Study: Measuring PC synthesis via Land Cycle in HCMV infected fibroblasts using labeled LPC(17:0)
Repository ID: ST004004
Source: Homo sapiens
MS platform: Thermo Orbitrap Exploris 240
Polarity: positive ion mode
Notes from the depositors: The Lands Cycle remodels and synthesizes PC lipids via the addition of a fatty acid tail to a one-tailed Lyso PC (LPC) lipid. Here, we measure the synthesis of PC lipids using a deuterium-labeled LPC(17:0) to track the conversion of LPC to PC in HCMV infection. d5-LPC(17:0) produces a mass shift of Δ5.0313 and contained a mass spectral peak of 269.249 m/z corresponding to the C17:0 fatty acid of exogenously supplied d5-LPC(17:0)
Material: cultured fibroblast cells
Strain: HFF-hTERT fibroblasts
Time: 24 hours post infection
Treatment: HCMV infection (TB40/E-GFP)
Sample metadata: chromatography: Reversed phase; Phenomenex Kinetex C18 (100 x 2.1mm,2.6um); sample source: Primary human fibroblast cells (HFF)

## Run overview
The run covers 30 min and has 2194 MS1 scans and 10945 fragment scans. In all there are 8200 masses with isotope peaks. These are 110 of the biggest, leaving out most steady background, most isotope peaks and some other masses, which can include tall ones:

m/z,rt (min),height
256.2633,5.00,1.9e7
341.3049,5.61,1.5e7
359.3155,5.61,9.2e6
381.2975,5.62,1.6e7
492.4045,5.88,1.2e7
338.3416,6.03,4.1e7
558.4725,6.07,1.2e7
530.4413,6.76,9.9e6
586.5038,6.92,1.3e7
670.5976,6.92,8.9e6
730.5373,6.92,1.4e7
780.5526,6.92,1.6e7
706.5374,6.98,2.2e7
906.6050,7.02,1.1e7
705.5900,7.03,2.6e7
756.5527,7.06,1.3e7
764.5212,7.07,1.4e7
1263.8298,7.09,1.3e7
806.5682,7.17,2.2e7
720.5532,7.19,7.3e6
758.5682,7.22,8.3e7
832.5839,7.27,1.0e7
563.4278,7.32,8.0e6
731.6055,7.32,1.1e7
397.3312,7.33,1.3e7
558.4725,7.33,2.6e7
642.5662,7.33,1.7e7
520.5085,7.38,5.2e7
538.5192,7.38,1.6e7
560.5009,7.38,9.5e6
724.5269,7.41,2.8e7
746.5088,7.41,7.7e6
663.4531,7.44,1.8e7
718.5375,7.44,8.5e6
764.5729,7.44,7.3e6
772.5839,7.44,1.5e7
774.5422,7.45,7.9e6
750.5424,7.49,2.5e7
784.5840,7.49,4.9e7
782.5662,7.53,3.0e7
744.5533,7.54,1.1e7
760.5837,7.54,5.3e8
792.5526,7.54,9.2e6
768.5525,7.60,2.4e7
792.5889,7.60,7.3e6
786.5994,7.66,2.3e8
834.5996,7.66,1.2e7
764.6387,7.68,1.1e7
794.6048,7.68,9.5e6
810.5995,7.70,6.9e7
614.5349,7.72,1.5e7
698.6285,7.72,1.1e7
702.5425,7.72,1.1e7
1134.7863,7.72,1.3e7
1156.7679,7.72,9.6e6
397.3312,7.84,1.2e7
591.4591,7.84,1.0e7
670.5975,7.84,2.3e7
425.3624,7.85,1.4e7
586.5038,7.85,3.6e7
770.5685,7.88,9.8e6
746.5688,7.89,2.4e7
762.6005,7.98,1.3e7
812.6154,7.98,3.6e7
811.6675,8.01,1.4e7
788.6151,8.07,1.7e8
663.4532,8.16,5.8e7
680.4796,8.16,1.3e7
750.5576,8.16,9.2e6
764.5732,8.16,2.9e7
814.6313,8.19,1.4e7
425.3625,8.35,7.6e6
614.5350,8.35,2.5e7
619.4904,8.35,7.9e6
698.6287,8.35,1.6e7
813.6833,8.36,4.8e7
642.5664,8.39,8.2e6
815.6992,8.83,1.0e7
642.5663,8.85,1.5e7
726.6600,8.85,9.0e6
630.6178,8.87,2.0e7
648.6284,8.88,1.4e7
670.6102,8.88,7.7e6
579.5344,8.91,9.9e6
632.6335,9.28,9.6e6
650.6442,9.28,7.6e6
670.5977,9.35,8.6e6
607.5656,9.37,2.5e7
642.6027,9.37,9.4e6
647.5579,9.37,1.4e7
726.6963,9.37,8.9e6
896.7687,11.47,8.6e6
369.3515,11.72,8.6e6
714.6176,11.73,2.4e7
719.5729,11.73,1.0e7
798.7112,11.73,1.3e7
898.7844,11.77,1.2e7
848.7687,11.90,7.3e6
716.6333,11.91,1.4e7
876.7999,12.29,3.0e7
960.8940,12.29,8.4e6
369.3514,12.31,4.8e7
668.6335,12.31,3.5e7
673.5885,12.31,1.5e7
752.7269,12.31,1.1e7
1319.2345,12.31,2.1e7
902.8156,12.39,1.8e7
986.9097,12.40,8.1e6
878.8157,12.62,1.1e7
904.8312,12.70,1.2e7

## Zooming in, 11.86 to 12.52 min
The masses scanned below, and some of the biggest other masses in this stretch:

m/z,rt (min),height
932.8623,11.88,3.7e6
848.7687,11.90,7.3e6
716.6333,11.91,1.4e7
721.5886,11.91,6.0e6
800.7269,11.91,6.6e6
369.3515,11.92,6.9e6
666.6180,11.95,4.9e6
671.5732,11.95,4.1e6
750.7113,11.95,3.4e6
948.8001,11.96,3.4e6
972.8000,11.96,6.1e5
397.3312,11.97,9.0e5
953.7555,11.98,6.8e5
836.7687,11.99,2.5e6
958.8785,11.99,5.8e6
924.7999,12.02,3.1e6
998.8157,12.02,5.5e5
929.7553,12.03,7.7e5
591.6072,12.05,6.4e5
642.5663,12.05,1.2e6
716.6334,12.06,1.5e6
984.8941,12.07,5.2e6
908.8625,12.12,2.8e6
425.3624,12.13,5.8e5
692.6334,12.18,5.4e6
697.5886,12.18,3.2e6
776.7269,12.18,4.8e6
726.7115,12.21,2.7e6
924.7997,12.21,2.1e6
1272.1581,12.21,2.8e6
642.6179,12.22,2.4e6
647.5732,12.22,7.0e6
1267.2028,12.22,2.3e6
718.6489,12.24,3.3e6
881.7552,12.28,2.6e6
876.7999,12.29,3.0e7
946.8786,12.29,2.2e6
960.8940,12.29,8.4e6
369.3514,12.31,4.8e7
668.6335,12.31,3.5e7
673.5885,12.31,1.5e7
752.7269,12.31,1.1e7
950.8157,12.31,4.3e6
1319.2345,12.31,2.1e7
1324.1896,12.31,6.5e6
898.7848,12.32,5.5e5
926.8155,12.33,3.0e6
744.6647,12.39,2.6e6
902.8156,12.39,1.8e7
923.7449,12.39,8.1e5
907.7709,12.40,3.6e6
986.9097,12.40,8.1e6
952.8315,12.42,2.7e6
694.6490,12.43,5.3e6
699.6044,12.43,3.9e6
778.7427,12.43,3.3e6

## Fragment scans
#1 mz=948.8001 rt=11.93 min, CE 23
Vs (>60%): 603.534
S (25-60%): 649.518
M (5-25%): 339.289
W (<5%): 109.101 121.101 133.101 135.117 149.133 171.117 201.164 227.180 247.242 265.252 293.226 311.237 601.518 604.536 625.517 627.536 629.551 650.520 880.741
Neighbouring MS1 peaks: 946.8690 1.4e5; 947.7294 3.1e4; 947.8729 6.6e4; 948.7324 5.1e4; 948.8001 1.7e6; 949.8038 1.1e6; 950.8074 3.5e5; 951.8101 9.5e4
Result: triacylglycerol; TG 58:8; C61H102O6; [M+NH4]+.
Fragment ions:
649.518 C43H69O4+
603.534 C39H71O4+
339.289 C21H39O3+
311.237 C22H31O+
265.252 C18H33O+

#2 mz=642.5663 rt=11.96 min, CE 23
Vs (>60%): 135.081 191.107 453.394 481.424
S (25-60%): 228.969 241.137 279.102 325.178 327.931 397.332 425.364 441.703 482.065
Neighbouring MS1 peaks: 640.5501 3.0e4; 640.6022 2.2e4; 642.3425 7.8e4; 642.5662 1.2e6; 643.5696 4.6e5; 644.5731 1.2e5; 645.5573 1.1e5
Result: Ion formula probably C38H76NO6+.
Fragment ions:
481.424 C30H57O4+
453.394 C28H53O4+
425.364 C26H49O4+
191.107 C12H15O2+
135.081 C9H11O+

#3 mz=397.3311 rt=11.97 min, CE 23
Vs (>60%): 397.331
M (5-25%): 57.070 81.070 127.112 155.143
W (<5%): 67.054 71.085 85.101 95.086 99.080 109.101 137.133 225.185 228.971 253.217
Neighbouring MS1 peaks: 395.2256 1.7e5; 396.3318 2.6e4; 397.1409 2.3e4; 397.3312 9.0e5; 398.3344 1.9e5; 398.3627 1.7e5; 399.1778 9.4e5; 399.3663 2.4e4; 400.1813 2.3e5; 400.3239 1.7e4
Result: Ion formula C24H45O4+; adduct and structure open. Class: Fatty Acyls. Possibly formed in the source.
Fragment ions:
397.331 C24H45O4+ precursor
253.217 C16H29O2+
225.185 C14H25O2+
155.143 C10H19O+
137.133 C10H17+
127.112 C8H15O+
109.101 C8H13+
99.080 C6H11O+
95.086 C7H11+
85.101 C6H13+
81.070 C6H9+
71.085 C5H11+
67.054 C5H7+
57.070 C4H9+

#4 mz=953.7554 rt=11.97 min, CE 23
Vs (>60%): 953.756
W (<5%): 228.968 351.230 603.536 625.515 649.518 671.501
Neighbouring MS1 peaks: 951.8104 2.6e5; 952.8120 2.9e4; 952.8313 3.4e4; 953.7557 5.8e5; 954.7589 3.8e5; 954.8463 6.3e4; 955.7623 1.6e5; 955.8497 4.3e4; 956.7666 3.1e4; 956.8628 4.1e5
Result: Elutes with scan 1, and together they fit one molecule, C61H102O6, as [M+NH4]+ there and [M+Na]+ here. That would make the ion C61H102NaO6+.
Fragment ions:
953.756 C61H102NaO6+ precursor
671.501 C43H68NaO4+
625.515 C39H70NaO4+
603.536 C39H71O4+
351.230 C22H32NaO2+

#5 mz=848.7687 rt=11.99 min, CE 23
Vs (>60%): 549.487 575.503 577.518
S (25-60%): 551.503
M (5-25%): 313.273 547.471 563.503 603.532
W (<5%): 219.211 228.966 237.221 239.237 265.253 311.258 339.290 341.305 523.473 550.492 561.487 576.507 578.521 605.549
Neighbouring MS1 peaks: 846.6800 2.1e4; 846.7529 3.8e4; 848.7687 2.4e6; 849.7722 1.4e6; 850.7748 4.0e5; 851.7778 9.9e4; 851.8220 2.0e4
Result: triacylglycerol; TG 50:2; C53H98O6; [M+NH4]+.
Fragment ions:
577.518 C37H69O4+
575.503 C37H67O4+
563.503 C36H67O4+
551.503 C35H67O4+
549.487 C35H65O4+
547.471 C35H63O4+
313.273 C19H37O3+
237.221 C16H29O+

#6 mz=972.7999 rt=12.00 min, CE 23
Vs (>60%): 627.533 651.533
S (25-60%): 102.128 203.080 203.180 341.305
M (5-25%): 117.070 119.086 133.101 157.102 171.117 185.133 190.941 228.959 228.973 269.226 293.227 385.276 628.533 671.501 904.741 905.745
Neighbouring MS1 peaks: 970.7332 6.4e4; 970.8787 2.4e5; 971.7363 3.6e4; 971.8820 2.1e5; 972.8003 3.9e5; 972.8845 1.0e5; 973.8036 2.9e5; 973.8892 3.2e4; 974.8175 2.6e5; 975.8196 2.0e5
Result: Ion formula C63H106NO6+; adduct and structure open. Class: Glycerolipids.
Fragment ions:
904.741 C58H98NO6+ (loss of C5H8)
671.501 C45H67O4+
651.533 C43H71O4+
627.533 C41H71O4+
341.305 C21H41O3+
293.227 C22H29+
269.226 C20H29+
203.180 C15H23+
185.133 C14H17+
171.117 C13H15+
157.102 C12H13+
133.101 C10H13+
119.086 C9H11+
117.070 C9H9+

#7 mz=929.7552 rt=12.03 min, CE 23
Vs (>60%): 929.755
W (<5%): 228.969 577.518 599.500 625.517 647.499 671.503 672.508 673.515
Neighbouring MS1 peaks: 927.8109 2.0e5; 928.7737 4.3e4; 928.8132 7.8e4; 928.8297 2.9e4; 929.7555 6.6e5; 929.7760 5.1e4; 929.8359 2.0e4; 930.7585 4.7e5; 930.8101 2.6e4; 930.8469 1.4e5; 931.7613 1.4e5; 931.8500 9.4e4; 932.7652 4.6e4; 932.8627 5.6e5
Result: C59H102NaO6+; most likely C59H102O6 as [M+Na]+. No structure assigned.
Fragment ions:
929.755 C59H102NaO6+ precursor
673.515 C43H70NaO4+
672.508 C43H69NaO4+•
647.499 C41H68NaO4+
625.517 C39H70NaO4+
599.500 C37H68NaO4+

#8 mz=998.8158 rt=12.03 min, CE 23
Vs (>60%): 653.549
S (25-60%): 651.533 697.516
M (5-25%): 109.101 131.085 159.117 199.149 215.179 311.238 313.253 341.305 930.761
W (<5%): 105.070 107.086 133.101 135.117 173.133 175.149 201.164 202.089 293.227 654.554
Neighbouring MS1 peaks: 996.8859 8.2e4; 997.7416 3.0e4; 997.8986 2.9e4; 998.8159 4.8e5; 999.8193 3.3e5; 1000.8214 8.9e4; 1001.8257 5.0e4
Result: Lipid: TG 62:11 (C65H104O6, [M+NH4]+).
Fragment ions:
653.549 C43H73O4+
651.533 C43H71O4+
341.305 C21H41O3+
313.253 C22H33O+
311.238 C22H31O+
215.179 C16H23+
201.164 C15H21+
199.149 C15H19+
159.117 C12H15+
131.085 C10H11+
109.101 C8H13+
105.070 C8H9+

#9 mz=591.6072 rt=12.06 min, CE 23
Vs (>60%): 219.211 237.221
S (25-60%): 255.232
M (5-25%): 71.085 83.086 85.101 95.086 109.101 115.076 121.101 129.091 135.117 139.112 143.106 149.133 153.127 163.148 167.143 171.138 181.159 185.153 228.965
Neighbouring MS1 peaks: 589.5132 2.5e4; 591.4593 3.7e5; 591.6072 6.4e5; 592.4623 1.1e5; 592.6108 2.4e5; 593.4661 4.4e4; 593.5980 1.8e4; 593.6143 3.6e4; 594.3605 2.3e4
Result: C40H79O2+; most likely C40H78O2 as [M+H]+. No structure assigned. Class: Fatty Acyls.
Possible structures for C40H78O2 [M+H]+ (probability):
tetracosyl (Z)-hexadec-9-enoate, CCCCCCC=CCCCCCCCC(=O)OCCCCCCCCCCCCCCCCCCCCCCCC (0.29)
21-methyltricosyl (Z)-hexadec-9-enoate, CCCCCCC=CCCCCCCCC(=O)OCCCCCCCCCCCCCCCCCCCCC(C)CC (0.14)
22-methyltricosyl (Z)-hexadec-9-enoate, CCCCCCC=CCCCCCCCC(=O)OCCCCCCCCCCCCCCCCCCCCCC(C)C (0.05)
something else (0.52)
Fragment ions:
255.232 C16H31O2+
237.221 C16H29O+
219.211 C16H27+
185.153 C11H21O2+
181.159 C12H21O+
171.138 C10H19O2+
167.143 C11H19O+
163.148 C12H19+
153.127 C10H17O+
149.133 C11H17+
143.106 C8H15O2+
139.112 C9H15O+
135.117 C10H15+
129.091 C7H13O2+
121.101 C9H13+
115.076 C6H11O2+
109.101 C8H13+
95.086 C7H11+
85.101 C6H13+
83.086 C6H11+
71.085 C5H11+

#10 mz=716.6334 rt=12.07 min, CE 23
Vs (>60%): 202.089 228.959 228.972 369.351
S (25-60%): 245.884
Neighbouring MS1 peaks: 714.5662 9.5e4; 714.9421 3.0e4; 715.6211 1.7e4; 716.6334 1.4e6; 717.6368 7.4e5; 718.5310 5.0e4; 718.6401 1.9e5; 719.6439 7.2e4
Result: [M+NH4]+ of CE 22:5, C49H78O2 (rule-based lipid annotation).
Fragment ions:
369.351 C27H45+

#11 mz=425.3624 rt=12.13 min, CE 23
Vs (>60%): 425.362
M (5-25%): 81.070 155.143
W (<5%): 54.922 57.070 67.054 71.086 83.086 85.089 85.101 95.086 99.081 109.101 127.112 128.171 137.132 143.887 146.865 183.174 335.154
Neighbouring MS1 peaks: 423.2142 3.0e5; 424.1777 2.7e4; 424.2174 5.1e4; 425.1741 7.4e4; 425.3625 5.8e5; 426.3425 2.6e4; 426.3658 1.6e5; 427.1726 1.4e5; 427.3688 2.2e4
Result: Ion formula C26H49O4+; adduct and structure open. Possibly formed in the source.
Fragment ions:
425.362 C26H49O4+ precursor
183.174 C12H23O+
155.143 C10H19O+
137.132 C10H17+
127.112 C8H15O+
109.101 C8H13+
99.081 C6H11O+
95.086 C7H11+
85.101 C6H13+
83.086 C6H11+
81.070 C6H9+
71.086 C5H11+
67.054 C5H7+
57.070 C4H9+

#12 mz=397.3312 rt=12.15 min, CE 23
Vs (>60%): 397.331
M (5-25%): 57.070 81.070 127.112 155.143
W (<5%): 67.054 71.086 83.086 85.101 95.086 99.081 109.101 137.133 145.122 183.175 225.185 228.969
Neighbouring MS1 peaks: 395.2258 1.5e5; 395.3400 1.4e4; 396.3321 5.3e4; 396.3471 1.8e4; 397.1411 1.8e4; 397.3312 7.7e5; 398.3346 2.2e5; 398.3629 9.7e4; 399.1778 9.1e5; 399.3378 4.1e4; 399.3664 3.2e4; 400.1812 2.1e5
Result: Ion formula C24H45O4+; adduct and structure open. Possibly formed in the source.
Fragment ions:
397.331 C24H45O4+ precursor
225.185 C14H25O2+
183.175 C12H23O+
155.143 C10H19O+
145.122 C8H17O2+
137.133 C10H17+
127.112 C8H15O+
109.101 C8H13+
99.081 C6H11O+
95.086 C7H11+
85.101 C6H13+
83.086 C6H11+
81.070 C6H9+
71.086 C5H11+
67.054 C5H7+
57.070 C4H9+

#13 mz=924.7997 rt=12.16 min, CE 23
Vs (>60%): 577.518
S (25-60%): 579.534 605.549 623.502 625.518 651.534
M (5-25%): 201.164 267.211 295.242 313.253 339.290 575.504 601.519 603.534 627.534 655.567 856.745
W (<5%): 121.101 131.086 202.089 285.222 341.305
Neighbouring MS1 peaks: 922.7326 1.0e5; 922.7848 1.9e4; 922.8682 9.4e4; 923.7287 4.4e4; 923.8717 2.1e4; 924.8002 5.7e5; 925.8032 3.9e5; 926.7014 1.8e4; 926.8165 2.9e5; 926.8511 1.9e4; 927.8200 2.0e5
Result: Appears at about the same time as scan 7, and together they fit one molecule, C59H102O6, as [M+Na]+ there and [M+NH4]+ here. triacylglycerol; TG 56:6; C59H102O6; [M+NH4]+.
Fragment ions:
655.567 C43H75O4+
651.534 C43H71O4+
627.534 C41H71O4+
625.518 C41H69O4+
623.502 C41H67O4+
605.549 C39H73O4+
603.534 C39H71O4+
601.519 C39H69O4+
579.534 C37H71O4+
577.518 C37H69O4+
575.504 C37H67O4+
341.305 C21H41O3+
339.290 C21H39O3+
313.253 C22H33O+
295.242 C22H31+
285.222 C20H29O+
267.211 C20H27+
201.164 C15H21+
131.086 C10H11+
121.101 C9H13+

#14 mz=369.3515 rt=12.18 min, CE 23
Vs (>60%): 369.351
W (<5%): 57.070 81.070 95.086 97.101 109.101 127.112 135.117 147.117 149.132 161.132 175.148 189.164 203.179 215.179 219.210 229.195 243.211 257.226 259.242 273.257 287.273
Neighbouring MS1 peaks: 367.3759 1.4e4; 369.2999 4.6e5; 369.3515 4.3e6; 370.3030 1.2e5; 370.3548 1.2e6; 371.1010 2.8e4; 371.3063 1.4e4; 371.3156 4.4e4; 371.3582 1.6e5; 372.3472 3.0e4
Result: Ion formula C27H45+; adduct and structure open. Possibly formed in the source.
Fragment ions:
369.351 C27H45+ precursor
287.273 C21H35+ (loss of C6H10)
273.257 C20H33+ (loss of C7H12)
259.242 C19H31+
257.226 C19H29+
243.211 C18H27+
229.195 C17H25+
219.210 C16H27+
215.179 C16H23+
203.179 C15H23+
189.164 C14H21+
175.148 C13H19+
161.132 C12H17+
149.132 C11H17+
147.117 C11H15+
135.117 C10H15+
109.101 C8H13+
97.101 C7H13+
95.086 C7H11+
81.070 C6H9+
57.070 C4H9+

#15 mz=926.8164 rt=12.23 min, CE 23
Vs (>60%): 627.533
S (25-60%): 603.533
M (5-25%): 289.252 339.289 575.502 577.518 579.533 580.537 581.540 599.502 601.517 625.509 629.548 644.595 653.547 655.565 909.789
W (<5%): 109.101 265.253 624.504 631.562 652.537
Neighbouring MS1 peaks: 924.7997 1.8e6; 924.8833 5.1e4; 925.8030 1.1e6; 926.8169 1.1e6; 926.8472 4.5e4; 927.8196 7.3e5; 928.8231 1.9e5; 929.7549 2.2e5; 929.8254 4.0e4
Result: triacylglycerol; TG 56:5; C59H104O6; [M+NH4]+.
Fragment ions:
909.789 C59H105O6+ (loss of NH3)
655.565 C43H75O4+
629.548 C41H73O4+
627.533 C41H71O4+
603.533 C39H71O4+
601.517 C39H69O4+
599.502 C39H67O4+
579.533 C37H71O4+
577.518 C37H69O4+
575.502 C37H67O4+
339.289 C21H39O3+
289.252 C20H33O+

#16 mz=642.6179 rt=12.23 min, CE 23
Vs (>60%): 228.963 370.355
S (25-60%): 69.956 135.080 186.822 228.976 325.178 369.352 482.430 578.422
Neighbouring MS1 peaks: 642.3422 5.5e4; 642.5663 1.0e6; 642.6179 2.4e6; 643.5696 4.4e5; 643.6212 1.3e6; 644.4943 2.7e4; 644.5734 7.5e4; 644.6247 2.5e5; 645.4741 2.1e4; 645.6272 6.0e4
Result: Lipid: CE 16:0 (C43H76O2, [M+NH4]+).
Fragment ions:
369.352 C27H45+
135.080 C9H11O+

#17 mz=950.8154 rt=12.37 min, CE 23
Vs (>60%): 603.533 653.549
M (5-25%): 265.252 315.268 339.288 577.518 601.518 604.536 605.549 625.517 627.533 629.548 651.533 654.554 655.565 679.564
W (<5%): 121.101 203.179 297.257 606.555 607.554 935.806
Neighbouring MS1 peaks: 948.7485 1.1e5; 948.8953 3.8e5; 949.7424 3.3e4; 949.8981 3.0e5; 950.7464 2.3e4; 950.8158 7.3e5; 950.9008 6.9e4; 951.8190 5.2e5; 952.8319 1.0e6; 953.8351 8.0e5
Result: C61H108NO6+; most likely C61H104O6 as [M+NH4]+. No structure assigned.
Fragment ions:
679.564 C45H75O4+
655.565 C43H75O4+
653.549 C43H73O4+
651.533 C43H71O4+
629.548 C41H73O4+
627.533 C41H71O4+
605.549 C39H73O4+
603.533 C39H71O4+
601.518 C39H69O4+
577.518 C37H69O4+
339.288 C21H39O3+
315.268 C22H35O+
297.257 C22H33+
265.252 C18H33O+

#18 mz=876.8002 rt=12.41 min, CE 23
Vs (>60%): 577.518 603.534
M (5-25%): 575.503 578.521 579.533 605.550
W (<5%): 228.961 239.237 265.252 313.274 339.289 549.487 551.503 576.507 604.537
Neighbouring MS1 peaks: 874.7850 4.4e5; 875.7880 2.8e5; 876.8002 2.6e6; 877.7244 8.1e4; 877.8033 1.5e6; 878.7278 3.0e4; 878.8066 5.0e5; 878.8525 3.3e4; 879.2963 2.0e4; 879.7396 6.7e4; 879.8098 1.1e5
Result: Lipid: TG 52:2 (C55H102O6, [M+NH4]+).
Fragment ions:
605.550 C39H73O4+
603.534 C39H71O4+
579.533 C37H71O4+
577.518 C37H69O4+
575.503 C37H67O4+

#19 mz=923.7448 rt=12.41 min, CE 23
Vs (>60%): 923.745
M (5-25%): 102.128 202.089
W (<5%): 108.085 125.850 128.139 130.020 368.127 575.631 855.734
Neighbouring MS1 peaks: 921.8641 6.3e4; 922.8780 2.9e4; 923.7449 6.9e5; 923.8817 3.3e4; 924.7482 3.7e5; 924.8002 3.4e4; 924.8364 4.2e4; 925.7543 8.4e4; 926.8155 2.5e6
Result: Ion formula C57H104KO6+; adduct and structure open. Another ion of the same compound would help confirm this.

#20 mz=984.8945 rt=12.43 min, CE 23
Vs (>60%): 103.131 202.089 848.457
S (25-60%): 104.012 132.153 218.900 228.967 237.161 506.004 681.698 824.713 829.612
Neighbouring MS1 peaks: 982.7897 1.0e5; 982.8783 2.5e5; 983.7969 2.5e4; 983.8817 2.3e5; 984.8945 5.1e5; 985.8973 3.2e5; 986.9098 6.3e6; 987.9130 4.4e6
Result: Ion formula probably C63H118NO6+.

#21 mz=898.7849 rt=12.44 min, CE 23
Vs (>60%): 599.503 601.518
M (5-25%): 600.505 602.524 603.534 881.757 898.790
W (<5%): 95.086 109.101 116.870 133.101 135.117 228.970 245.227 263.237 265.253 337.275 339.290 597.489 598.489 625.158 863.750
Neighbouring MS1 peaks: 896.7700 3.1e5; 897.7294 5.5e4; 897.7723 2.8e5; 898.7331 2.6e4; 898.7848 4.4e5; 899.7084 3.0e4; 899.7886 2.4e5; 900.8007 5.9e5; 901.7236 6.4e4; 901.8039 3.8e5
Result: C57H104NO6+; most likely C57H100O6 as [M+NH4]+. No structure assigned. Class: Glycerolipids.
Fragment ions:
898.790 C57H104NO6+ precursor
881.757 C57H101O6+ (loss of NH3)
603.534 C39H71O4+
601.518 C39H69O4+
599.503 C39H67O4+
263.237 C18H31O+

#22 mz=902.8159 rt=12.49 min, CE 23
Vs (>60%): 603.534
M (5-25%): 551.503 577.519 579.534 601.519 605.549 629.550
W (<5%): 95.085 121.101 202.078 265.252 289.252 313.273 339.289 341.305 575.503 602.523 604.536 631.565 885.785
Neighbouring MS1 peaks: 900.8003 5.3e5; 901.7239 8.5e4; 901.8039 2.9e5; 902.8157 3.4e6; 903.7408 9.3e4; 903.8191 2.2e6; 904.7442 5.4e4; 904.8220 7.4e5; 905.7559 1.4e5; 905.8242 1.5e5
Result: Appears at about the same time as scan 19, and the two masses fit one molecule, C57H104O6, as [M+K]+ there and [M+NH4]+ here. Lipid: TG 54:3 (C57H104O6, [M+NH4]+).
Fragment ions:
629.550 C41H73O4+
605.549 C39H73O4+
603.534 C39H71O4+
601.519 C39H69O4+
579.534 C37H71O4+
577.519 C37H69O4+
551.503 C35H67O4+

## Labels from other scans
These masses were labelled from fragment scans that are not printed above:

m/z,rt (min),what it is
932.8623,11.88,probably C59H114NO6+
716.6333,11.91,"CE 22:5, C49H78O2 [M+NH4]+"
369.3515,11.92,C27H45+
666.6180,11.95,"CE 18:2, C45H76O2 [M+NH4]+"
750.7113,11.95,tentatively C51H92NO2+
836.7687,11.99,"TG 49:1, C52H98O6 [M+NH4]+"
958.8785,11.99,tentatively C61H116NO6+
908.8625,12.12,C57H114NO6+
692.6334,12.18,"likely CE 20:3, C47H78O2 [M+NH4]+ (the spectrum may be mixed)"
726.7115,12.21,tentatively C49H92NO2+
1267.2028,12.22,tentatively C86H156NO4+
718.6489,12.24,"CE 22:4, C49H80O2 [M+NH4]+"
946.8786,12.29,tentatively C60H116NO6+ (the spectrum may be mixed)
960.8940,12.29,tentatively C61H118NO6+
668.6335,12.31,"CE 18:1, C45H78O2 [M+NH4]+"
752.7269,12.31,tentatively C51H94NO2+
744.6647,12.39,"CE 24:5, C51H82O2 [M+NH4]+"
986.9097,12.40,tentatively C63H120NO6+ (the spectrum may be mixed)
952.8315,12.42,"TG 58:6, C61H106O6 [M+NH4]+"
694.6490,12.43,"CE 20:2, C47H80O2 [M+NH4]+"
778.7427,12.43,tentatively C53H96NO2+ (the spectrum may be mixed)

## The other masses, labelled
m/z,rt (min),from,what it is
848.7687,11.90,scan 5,"TG 50:2, C53H98O6 [M+NH4]+"
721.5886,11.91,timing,probably [M+Na]+ of the molecule that gives 716.6333 (CE 22:5)
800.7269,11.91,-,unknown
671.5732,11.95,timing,probably [M+Na]+ of the molecule that gives 666.6180 (CE 18:2)
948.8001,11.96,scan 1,"TG 58:8, C61H102O6 [M+NH4]+"
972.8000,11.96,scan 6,C63H106NO6+
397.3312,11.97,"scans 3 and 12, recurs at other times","C24H45O4+ (perhaps background, or a peak's tail)"
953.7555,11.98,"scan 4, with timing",probably [M+Na]+ of the molecule that gives 948.8001 (TG 58:8)
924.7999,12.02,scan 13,"TG 56:6, C59H102O6 [M+NH4]+"
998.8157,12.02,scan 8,"TG 62:11, C65H104O6 [M+NH4]+"
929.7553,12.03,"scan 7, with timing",probably [M+Na]+ of the molecule that gives 924.7999 (TG 56:6)
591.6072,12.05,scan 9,probably C40H78O2 [M+H]+
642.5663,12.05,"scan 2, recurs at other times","tentatively C38H76NO6+ (perhaps background, or a peak's tail)"
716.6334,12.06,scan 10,"CE 22:5, C49H78O2 [M+NH4]+"
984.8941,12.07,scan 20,tentatively C63H118NO6+
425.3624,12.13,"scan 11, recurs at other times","C26H49O4+ (perhaps background, or a peak's tail)"
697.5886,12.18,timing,probably [M+Na]+ of the molecule that gives 692.6334 (likely CE 20:3)
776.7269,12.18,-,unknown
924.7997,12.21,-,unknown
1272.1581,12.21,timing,probably [2M+Na]+ of the molecule that gives 642.6179 (CE 16:0)
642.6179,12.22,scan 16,"CE 16:0, C43H76O2 [M+NH4]+"
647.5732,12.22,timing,probably [M+Na]+ of the molecule that gives 642.6179 (CE 16:0)
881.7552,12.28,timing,probably [M+Na]+ of the molecule that gives 876.7999 (TG 52:2)
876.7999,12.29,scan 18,"TG 52:2, C55H102O6 [M+NH4]+"
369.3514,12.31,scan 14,C27H45+
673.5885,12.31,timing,probably [M+Na]+ of the molecule that gives 668.6335 (CE 18:1)
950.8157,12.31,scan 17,probably C61H104O6 [M+NH4]+
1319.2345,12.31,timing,probably [2M+NH4]+ of the molecule that gives 668.6335 (CE 18:1)
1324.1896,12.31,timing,probably [2M+Na]+ of the molecule that gives 668.6335 (CE 18:1)
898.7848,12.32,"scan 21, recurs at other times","probably C57H100O6 [M+NH4]+ (perhaps background, or a peak's tail)"
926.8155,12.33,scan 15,"TG 56:5, C59H104O6 [M+NH4]+"
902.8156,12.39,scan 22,"TG 54:3, C57H104O6 [M+NH4]+"
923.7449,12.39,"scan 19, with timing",probably [M+K]+ of the molecule that gives 902.8156 (TG 54:3)
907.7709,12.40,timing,probably [M+Na]+ of the molecule that gives 902.8156 (TG 54:3)
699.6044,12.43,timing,probably [M+Na]+ of the molecule that gives 694.6490 (CE 20:2)

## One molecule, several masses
- At 11.91 min, 2 masses probably come from one molecule, CE 22:5 (C49H78O2): 716.6333 [M+NH4]+ and 721.5886 [M+Na]+.
- At 11.95 min, 2 masses probably come from one molecule, CE 18:2 (C45H76O2): 666.6180 [M+NH4]+ and 671.5732 [M+Na]+.
- At 11.96 min, 2 masses probably come from one molecule, TG 58:8 (C61H102O6): 948.8001 [M+NH4]+ and 953.7555 [M+Na]+.
- At 12.02 min, 2 masses probably come from one molecule, TG 56:6 (C59H102O6): 924.7999 [M+NH4]+ and 929.7553 [M+Na]+.
- At 12.18 min, 2 masses probably come from one molecule, likely CE 20:3 (C47H78O2): 692.6334 [M+NH4]+ and 697.5886 [M+Na]+.
- At 12.22 min, 3 masses probably come from one molecule, CE 16:0 (C43H76O2): 642.6179 [M+NH4]+, 647.5732 [M+Na]+ and 1272.1581 [2M+Na]+.
- At 12.29 min, 2 masses probably come from one molecule, TG 52:2 (C55H102O6): 876.7999 [M+NH4]+ and 881.7552 [M+Na]+.
- At 12.31 min, 4 masses probably come from one molecule, CE 18:1 (C45H78O2): 668.6335 [M+NH4]+, 673.5885 [M+Na]+, 1324.1896 [2M+Na]+ and 1319.2345 [2M+NH4]+.
- At 12.39 min, 3 masses probably come from one molecule, TG 54:3 (C57H104O6): 902.8156 [M+NH4]+, 907.7709 [M+Na]+ and 923.7449 [M+K]+.
- At 12.43 min, 2 masses probably come from one molecule, CE 20:2 (C47H80O2): 694.6490 [M+NH4]+ and 699.6044 [M+Na]+.